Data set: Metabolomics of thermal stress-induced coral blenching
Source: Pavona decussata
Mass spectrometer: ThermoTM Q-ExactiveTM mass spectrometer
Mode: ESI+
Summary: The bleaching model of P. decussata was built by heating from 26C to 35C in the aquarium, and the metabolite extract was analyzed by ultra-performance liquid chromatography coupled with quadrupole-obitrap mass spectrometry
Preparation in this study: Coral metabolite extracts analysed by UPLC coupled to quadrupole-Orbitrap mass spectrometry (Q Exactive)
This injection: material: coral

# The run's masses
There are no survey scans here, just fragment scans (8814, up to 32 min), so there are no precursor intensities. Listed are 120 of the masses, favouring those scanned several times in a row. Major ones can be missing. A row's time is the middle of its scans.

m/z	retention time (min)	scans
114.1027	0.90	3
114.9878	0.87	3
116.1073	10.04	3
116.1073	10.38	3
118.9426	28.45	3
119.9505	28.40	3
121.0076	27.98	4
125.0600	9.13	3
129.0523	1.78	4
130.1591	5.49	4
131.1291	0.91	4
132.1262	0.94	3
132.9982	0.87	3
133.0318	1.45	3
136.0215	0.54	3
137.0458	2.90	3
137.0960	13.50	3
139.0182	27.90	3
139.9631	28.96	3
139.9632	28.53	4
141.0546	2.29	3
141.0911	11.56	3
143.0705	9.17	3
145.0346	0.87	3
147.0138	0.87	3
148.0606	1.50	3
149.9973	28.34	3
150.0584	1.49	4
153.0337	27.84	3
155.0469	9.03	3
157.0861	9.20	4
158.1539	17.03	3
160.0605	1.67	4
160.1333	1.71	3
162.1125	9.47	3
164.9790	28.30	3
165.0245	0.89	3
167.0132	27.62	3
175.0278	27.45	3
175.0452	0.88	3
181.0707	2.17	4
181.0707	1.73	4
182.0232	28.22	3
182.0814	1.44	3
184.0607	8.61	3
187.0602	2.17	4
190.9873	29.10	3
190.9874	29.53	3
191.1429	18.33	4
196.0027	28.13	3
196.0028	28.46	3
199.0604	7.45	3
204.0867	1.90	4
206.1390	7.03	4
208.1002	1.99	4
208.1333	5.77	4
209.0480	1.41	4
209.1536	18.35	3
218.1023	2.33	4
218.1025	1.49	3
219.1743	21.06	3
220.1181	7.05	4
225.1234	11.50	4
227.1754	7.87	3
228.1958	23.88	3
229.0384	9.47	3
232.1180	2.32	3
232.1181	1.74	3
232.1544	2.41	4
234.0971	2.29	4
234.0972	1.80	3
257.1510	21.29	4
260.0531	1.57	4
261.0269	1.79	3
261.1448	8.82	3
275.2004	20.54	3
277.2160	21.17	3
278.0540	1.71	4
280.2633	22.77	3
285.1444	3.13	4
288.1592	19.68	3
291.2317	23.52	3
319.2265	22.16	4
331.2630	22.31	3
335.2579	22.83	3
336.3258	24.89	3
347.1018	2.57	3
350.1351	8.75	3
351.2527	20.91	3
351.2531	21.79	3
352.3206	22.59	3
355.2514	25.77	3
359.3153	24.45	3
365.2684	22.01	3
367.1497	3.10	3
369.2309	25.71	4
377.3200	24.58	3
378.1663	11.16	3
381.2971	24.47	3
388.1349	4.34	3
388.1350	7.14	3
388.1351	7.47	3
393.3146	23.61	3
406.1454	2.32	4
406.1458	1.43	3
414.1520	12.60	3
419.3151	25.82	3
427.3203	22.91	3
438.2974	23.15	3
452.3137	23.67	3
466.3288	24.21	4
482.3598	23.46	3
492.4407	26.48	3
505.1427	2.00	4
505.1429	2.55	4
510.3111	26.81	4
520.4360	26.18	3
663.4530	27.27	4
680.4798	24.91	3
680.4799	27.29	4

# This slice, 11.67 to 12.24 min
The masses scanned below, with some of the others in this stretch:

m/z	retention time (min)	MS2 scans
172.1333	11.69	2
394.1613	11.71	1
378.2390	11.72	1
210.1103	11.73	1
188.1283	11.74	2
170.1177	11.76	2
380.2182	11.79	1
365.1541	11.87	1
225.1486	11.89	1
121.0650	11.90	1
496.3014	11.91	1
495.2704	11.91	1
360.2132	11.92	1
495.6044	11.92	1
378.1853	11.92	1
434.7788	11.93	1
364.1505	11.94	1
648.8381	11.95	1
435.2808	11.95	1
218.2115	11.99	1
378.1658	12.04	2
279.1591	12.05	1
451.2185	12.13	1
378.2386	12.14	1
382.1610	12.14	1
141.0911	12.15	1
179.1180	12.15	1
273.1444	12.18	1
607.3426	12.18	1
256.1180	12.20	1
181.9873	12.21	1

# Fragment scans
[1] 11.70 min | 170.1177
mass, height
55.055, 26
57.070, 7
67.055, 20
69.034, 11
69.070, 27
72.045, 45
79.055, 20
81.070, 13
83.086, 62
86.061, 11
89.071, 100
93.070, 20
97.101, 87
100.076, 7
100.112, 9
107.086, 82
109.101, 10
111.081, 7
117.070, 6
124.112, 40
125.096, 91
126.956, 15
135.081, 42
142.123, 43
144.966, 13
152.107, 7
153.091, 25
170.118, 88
Composition C9H16NO2+; not identified further.
Peak formulas, by exact mass: 55.055: C4H7+ (C5H9NO2 lost); 57.070: C4H9+ (C5H7NO2 lost); 67.055: C5H7+ (C4H9NO2 lost); 69.034: C4H5O+ (C5H11NO lost); 69.070: C5H9+ (C4H7NO2 lost); 72.045: C3H6NO+ (C6H10O lost); 79.055: C6H7+ (C3H9NO2 lost); 81.070: C6H9+ (C3H7NO2 lost); 83.086: C6H11+ (C3H5NO2 lost); 86.061: C4H8NO+ (C5H8O lost); 93.070: C7H9+ (C2H7NO2 lost); 97.101: C7H13+ (C2H3NO2 lost); 100.076: C5H10NO+ (C4H6O lost); 100.112: C6H14N+ (C3H2O2 lost); 107.086: C8H11+ (CH5NO2 lost); 109.101: C8H13+ (CH3NO2 lost); 111.081: C7H11O+ (C2H5NO lost); 117.070: C9H9+ (2 H2O + NH3 lost); 124.112: C8H14N+ (CH2O2 lost); 125.096: C8H13O+ (CH3NO lost); 135.081: C9H11O+ (H2O + NH3 lost); 142.123: C8H16NO+ (CO lost); 152.107: C9H14NO+ (H2O lost); 153.091: C9H13O2+ (NH3 lost); 170.118: C9H16NO2+ precursor

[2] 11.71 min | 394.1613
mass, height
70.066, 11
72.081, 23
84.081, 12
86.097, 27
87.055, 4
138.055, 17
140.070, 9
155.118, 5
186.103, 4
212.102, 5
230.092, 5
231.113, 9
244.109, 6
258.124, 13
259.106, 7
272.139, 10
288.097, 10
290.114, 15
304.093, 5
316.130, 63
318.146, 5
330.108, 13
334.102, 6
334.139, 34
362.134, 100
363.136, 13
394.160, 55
By mass alone: 138.055 C7H8NO2+, 86.097 C5H12N+, 84.081 C5H10N+, 72.081 C4H10N+, 70.066 C4H8N+. Often a marker: 86.097 (leucine or isoleucine immonium); isomers are possible.

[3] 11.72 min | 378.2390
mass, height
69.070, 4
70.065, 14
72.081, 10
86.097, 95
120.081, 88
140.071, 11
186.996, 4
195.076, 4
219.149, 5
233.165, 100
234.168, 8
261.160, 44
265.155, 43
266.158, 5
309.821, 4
[M+H]+ of C20H31N3O4; a weak lead is Ile-Phe-Val, CCC(C)C(N)C(=O)NC(Cc1ccccc1)C(=O)NC(C(=O)O)C(C)C or something close to it.
Peak formulas, by exact mass: 69.070: C5H9+; 70.065: C4H8N+; 72.081: C4H10N+; 86.097: C5H12N+; 120.081: C8H10N+; 140.071: C7H10NO2+; 195.076: C9H11N2O3+ (C11H21NO lost); 219.149: C13H19N2O+ (C7H13NO3 lost); 233.165: C14H21N2O+ (C6H11NO3 lost); 261.160: C15H21N2O2+ (C5H11NO2 lost); 265.155: C14H21N2O3+ (C6H11NO lost)

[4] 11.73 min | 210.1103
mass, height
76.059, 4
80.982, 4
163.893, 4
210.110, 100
Ion formula probably C9H17NNaO3+.

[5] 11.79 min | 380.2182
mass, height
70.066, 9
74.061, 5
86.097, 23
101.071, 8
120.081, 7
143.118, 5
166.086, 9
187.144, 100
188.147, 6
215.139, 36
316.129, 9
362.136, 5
Ion C19H30N3O5+, likely [M+H]+ of C19H29N3O5; structure open. Class: Polypeptides.
Ranked candidates for C19H29N3O5 [M+H]+: Thr-Ile-Phe, CCC(C)C(NC(=O)C(N)C(C)O)C(=O)NC(Cc1ccccc1)C(=O)O: 0.44; Thr-Leu-Phe, CC(C)CC(NC(=O)C(N)C(C)O)C(=O)NC(Cc1ccccc1)C(=O)O: 0.07; not listed: 0.49
Peak formulas, by exact mass: 70.066: C4H8N+; 74.061: C3H8NO+; 86.097: C5H12N+; 101.071: C4H9N2O+; 120.081: C8H10N+; 143.118: C7H15N2O+; 166.086: C9H12NO2+; 187.144: C9H19N2O2+ (C10H11NO3 lost); 215.139: C10H19N2O3+ (C9H11NO2 lost)

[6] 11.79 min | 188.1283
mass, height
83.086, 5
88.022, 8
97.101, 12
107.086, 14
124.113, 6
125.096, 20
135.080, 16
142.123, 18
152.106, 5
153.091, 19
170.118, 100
Tentatively 9-amino-9-oxononanoic acid, NC(=O)CCCCCCCC(=O)O (C9H17NO3, [M+H]+). Class: Fatty Acyls.
Ranked candidates for C9H17NO3 [M+H]+: 9-amino-9-oxononanoic acid, NC(=O)CCCCCCCC(=O)O: 0.52; 8-amino-7-oxononanoic acid, CC(N)C(=O)CCCCCC(=O)O: 0.07; 8-amino-2-methyl-8-oxooctanoic acid, CC(CCCCCC(N)=O)C(=O)O: 0.05; not listed: 0.36
Peak formulas, by exact mass: 83.086: C6H11+ (C3H7NO3 lost); 97.101: C7H13+ (C2H5NO3 lost); 107.086: C8H11+; 124.113: C8H14N+ (CH2O2 + H2O lost); 125.096: C8H13O+ (CH5NO2 lost); 135.080: C9H11O+ (2 H2O + NH3 lost); 142.123: C8H16NO+ (CH2O2 lost); 152.106: C9H14NO+ (2 H2O lost); 153.091: C9H13O2+ (H2O + NH3 lost); 170.118: C9H16NO2+ (H2O lost)

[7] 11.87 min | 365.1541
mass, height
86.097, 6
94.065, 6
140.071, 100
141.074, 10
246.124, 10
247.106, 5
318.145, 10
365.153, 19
By mass alone: 140.071 C7H10NO2+, 94.065 C6H8N+, 86.097 C5H12N+. Formula candidates: C14H25N2O9+, score 0.20.

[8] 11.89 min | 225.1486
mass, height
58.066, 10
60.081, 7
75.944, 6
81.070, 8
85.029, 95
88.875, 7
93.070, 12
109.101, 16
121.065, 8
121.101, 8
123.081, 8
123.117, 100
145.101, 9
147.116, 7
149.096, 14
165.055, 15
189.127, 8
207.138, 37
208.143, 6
Composition C13H21O3+; not identified further.
Peak formulas, by exact mass: 81.070: C6H9+ (C7H12O3 lost); 85.029: C4H5O2+ (C9H16O lost); 93.070: C7H9+ (C6H12O3 lost); 109.101: C8H13+ (C5H8O3 lost); 121.065: C8H9O+ (C5H12O2 lost); 121.101: C9H13+ (C4H8O3 lost); 123.081: C8H11O+ (C5H10O2 lost); 123.117: C9H15+ (C4H6O3 lost); 145.101: C11H13+; 149.096: C10H13O+ (C3H8O2 lost); 189.127: C13H17O+ (2 H2O lost); 207.138: C13H19O2+ (H2O lost)

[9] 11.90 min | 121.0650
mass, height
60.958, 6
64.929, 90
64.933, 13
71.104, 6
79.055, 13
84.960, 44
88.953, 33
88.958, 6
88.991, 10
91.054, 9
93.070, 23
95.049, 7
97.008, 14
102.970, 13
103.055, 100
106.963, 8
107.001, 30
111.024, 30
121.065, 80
Composition C8H9O+; not identified further. Much of the strong signal is not assigned to this ion.

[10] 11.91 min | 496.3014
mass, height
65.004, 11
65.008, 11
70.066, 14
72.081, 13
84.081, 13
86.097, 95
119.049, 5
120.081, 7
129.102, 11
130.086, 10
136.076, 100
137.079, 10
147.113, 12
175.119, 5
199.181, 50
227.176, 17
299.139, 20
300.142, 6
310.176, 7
By mass alone: 147.113 C6H15N2O2+, 136.076 C8H10NO+, 130.086 C6H12NO2+, 129.102 C6H13N2O+, 120.081 C8H10N+, 86.097 C5H12N+, 84.081 C5H10N+, 72.081 C4H10N+, 70.066 C4H8N+. Often a marker: 136.076 (tyrosine immonium), 86.097 (leucine or isoleucine immonium); isomers are possible. Formula candidates: C25H42N3O7+, score 0.25.

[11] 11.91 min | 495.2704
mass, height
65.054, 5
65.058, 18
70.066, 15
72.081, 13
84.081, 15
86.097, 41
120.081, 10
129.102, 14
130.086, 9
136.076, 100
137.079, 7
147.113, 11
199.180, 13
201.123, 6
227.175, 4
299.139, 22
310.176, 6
By mass alone: 147.113 C6H15N2O2+, 136.076 C8H10NO+, 130.086 C6H12NO2+, 129.102 C6H13N2O+, 120.081 C8H10N+, 86.097 C5H12N+, 84.081 C5H10N+, 72.081 C4H10N+, 70.066 C4H8N+. Often a marker: 136.076 (tyrosine immonium), 86.097 (leucine or isoleucine immonium), 84.081 (lysine or pipecolate immonium); isomers are possible.

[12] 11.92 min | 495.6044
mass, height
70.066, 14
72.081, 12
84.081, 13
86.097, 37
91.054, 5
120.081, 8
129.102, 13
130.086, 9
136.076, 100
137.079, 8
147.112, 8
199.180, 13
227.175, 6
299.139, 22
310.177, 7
By mass alone: 136.076 C8H10NO+, 130.086 C6H12NO2+, 129.102 C6H13N2O+, 120.081 C8H10N+, 91.054 C7H7+, 86.097 C5H12N+, 84.081 C5H10N+, 72.081 C4H10N+, 70.066 C4H8N+. Often a marker: 136.076 (tyrosine immonium), 86.097 (leucine or isoleucine immonium); isomers are possible.

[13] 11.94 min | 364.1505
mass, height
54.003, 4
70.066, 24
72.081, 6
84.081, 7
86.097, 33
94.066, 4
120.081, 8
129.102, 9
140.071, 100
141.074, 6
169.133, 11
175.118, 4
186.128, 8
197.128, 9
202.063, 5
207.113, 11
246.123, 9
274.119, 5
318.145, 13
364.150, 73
Ion formula probably C17H22N3O6+.
Peak formulas, by exact mass: 70.066: C4H8N+; 72.081: C4H10N+; 84.081: C5H10N+; 86.097: C5H12N+; 94.066: C6H8N+; 120.081: C8H10N+; 129.102: C6H13N2O+; 140.071: C7H10NO2+; 169.133: C9H17N2O+ (C8H5NO5 lost); 186.128: C13H16N+ (C4H6N2O6 lost); 197.128: C10H17N2O2+ (C7H5NO4 lost); 207.113: C11H15N2O2+ (C6H7NO4 lost); 274.119: C14H16N3O3+ (C3H6O3 lost); 318.145: C16H20N3O4+ (CH2O2 lost); 364.150: C17H22N3O6+ precursor

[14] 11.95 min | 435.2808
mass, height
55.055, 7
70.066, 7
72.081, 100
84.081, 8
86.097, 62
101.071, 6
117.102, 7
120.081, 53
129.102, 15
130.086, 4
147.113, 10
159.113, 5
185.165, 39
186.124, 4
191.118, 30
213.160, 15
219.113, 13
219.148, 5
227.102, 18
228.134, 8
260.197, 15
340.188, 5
By mass alone: 147.113 C6H15N2O2+, 129.102 C6H13N2O+, 120.081 C8H10N+, 117.102 C5H13N2O+, 101.071 C4H9N2O+, 86.097 C5H12N+, 84.081 C5H10N+, 72.081 C4H10N+, 70.066 C4H8N+, 55.055 C4H7+. Often a marker: 120.081 (phenylalanine immonium), 86.097 (leucine or isoleucine immonium); isomers are possible. Formula candidates: C19H39N4O7+, score 0.28.

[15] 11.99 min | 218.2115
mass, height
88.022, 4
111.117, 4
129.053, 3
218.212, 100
Ion formula probably C12H28NO2+.

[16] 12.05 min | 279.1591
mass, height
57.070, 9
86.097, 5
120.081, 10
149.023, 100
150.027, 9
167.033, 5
Formula candidates: C16H23O4+, score 0.68. If right, neutral C16H22O4, [M+H]+. If C16H23O4+: fragments: 167.033 C8H7O4+, 149.023 C8H5O3+, 57.070 C4H9+.

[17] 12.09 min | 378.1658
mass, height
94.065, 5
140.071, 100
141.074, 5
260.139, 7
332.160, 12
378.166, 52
Ion C18H24N3O6+, likely [M+H]+ of C18H23N3O6; structure open.
Peak formulas, by exact mass: 94.065: C6H8N+; 140.071: C7H10NO2+; 260.139: C14H18N3O2+ (C4H6O4 lost); 332.160: C17H22N3O4+ (CH2O2 lost); 378.166: C18H24N3O6+ precursor

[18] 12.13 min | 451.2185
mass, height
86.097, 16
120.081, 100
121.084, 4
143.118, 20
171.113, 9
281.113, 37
Ion C21H31N4O7+, likely [M+H]+ of C21H30N4O7; structure open.
Peak formulas, by exact mass: 86.097: C5H12N+; 120.081: C8H10N+; 143.118: C7H15N2O+; 171.113: C8H15N2O2+; 281.113: C13H17N2O5+ (C8H14N2O2 lost)

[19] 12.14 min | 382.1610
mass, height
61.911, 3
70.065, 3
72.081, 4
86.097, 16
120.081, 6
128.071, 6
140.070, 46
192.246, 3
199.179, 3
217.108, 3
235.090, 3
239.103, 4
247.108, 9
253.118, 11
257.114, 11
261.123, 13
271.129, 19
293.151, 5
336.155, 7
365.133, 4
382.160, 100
Ion formula probably C17H24N3O7+.
Peak formulas, by exact mass: 70.065: C4H8N+; 72.081: C4H10N+; 86.097: C5H12N+; 120.081: C8H10N+; 128.071: C6H10NO2+; 140.070: C7H10NO2+; 217.108: C10H17O5+ (C7H7N3O2 lost); 239.103: C11H15N2O4+ (C6H9NO3 lost); 247.108: C13H15N2O3+ (C4H9NO4 lost); 253.118: C12H17N2O4+ (C5H7NO3 lost); 257.114: C11H17N2O5+ (C6H7NO2 lost); 271.129: C12H19N2O5+ (C5H5NO2 lost); 293.151: C15H21N2O4+ (C2H3NO3 lost); 336.155: C16H22N3O5+ (CH2O2 lost); 382.160: C17H24N3O7+ precursor

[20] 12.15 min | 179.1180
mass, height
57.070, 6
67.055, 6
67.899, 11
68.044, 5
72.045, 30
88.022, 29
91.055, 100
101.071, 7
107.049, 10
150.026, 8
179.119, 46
Composition C10H15N2O+; not identified further.
Peak formulas, by exact mass: 57.070: C4H9+ (C6H6N2O lost); 67.055: C5H7+ (C5H8N2O lost); 72.045: C3H6NO+ (C7H9N lost); 91.055: C7H7+ (C3H8N2O lost); 101.071: C4H9N2O+ (C6H6 lost); 107.049: C7H7O+ (C3H8N2 lost); 179.119: C10H15N2O+ precursor

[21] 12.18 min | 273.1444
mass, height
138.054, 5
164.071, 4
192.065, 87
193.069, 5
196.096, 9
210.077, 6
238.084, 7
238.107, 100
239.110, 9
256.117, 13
Ion formula probably C12H21N2O5+.
Peak formulas, by exact mass: 138.054: C7H8NO2+ (C5H13NO3 lost); 164.071: C9H10NO2+; 192.065: C10H10NO3+; 196.096: C10H14NO3+ (C2H7NO2 lost); 210.077: C10H12NO4+; 238.107: C12H16NO4+ (H2O + NH3 lost)

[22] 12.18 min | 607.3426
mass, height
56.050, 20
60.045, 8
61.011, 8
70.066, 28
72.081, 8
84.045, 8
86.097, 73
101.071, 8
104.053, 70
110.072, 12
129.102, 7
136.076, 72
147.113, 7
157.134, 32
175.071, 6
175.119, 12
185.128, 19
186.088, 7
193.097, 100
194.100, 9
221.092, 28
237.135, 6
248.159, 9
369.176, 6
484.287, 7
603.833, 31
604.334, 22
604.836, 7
By mass alone: 157.134 C8H17N2O+, 147.113 C6H15N2O2+, 136.076 C8H10NO+, 129.102 C6H13N2O+, 110.072 C5H8N3+, 101.071 C4H9N2O+, 86.097 C5H12N+, 84.045 C4H6NO+, 72.081 C4H10N+, 70.066 C4H8N+, 60.045 C2H6NO+, 56.050 C3H6N+. Often a marker: 136.076 (tyrosine immonium), 86.097 (leucine or isoleucine immonium), 70.066 (proline immonium); isomers are possible.

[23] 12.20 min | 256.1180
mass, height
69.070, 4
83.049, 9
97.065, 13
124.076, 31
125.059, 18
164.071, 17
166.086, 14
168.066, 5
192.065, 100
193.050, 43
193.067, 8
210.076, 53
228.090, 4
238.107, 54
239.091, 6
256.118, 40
Ion C12H18NO5+, likely [M+H]+ of C12H17NO5; structure open.
Ranked candidates for C12H17NO5 [M+H]+: CCOC(=O)C1=C(C)NC2(O)CC1C1COC2O1: 0.13; not listed: 0.87
Peak formulas, by exact mass: 69.070: C5H9+ (C7H9NO5 lost); 83.049: C5H7O+ (C7H11NO4 lost); 97.065: C6H9O+ (C6H9NO4 lost); 124.076: C7H10NO+ (C5H8O4 lost); 125.059: C7H9O2+ (C5H9NO3 lost); 164.071: C9H10NO2+ (C3H8O3 lost); 166.086: C9H12NO2+ (C3H6O3 lost); 168.066: C8H10NO3+ (C4H8O2 lost); 192.065: C10H10NO3+; 193.050: C10H9O4+; 210.076: C10H12NO4+ (C2H6O lost); 238.107: C12H16NO4+ (H2O lost); 239.091: C12H15O5+ (NH3 lost); 256.118: C12H18NO5+ precursor

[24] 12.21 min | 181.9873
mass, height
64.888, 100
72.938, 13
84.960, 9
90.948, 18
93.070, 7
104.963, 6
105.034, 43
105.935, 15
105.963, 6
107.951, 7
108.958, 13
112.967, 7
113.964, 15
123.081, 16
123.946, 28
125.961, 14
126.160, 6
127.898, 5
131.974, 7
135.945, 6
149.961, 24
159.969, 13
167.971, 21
Reads as inorganic or metal-containing ion.

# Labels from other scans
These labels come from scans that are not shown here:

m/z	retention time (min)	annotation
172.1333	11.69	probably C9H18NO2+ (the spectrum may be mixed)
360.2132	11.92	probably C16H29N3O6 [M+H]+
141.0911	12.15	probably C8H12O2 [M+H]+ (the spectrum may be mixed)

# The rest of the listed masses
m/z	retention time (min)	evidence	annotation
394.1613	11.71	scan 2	unassigned
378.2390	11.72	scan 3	tentatively Ile-Phe-Val or an isomer, C20H31N3O4 [M+H]+
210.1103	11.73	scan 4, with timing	probably [M+Na]+ of the molecule that gives 188.1283 (tentatively 9-amino-9-oxononanoic acid)
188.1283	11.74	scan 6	tentatively 9-amino-9-oxononanoic acid, C9H17NO3 [M+H]+
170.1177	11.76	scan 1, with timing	probably [M+H-H2O]+ of the molecule that gives 188.1283 (tentatively 9-amino-9-oxononanoic acid)
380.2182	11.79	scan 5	probably C19H29N3O5 [M+H]+
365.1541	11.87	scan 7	unassigned
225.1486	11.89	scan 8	C13H21O3+
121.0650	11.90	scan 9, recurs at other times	probably C8H9O+ (the spectrum may be mixed) (perhaps background, or a peak's tail)
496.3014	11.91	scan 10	unassigned
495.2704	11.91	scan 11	unassigned
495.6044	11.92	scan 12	unassigned
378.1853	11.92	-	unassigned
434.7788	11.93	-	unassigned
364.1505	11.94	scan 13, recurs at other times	tentatively C17H22N3O6+ (perhaps background, or a peak's tail)
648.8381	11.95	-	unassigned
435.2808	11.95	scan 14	unassigned
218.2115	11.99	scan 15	tentatively C12H28NO2+
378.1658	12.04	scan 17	probably C18H23N3O6 [M+H]+
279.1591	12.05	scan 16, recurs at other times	unassigned (perhaps background, or a peak's tail)
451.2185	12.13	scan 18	probably C21H30N4O7 [M+H]+
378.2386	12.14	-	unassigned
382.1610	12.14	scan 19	tentatively C17H24N3O7+
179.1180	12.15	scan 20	C10H15N2O+
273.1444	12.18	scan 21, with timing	probably [M+NH4]+ of the molecule that gives 256.1180 (C12H17NO5)
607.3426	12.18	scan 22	unassigned
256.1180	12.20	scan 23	probably C12H17NO5 [M+H]+
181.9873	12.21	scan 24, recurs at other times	probably an inorganic or metal-containing ion (perhaps background, or a peak's tail)

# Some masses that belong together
- At 11.74 min, 3 masses probably come from one molecule, tentatively 9-amino-9-oxononanoic acid (C9H17NO3): 188.1283 [M+H]+, 210.1103 [M+Na]+ and 170.1177 [M+H-H2O]+.
- At 12.20 min, 2 masses probably come from one molecule, C12H17NO5: 256.1180 [M+H]+ and 273.1444 [M+NH4]+.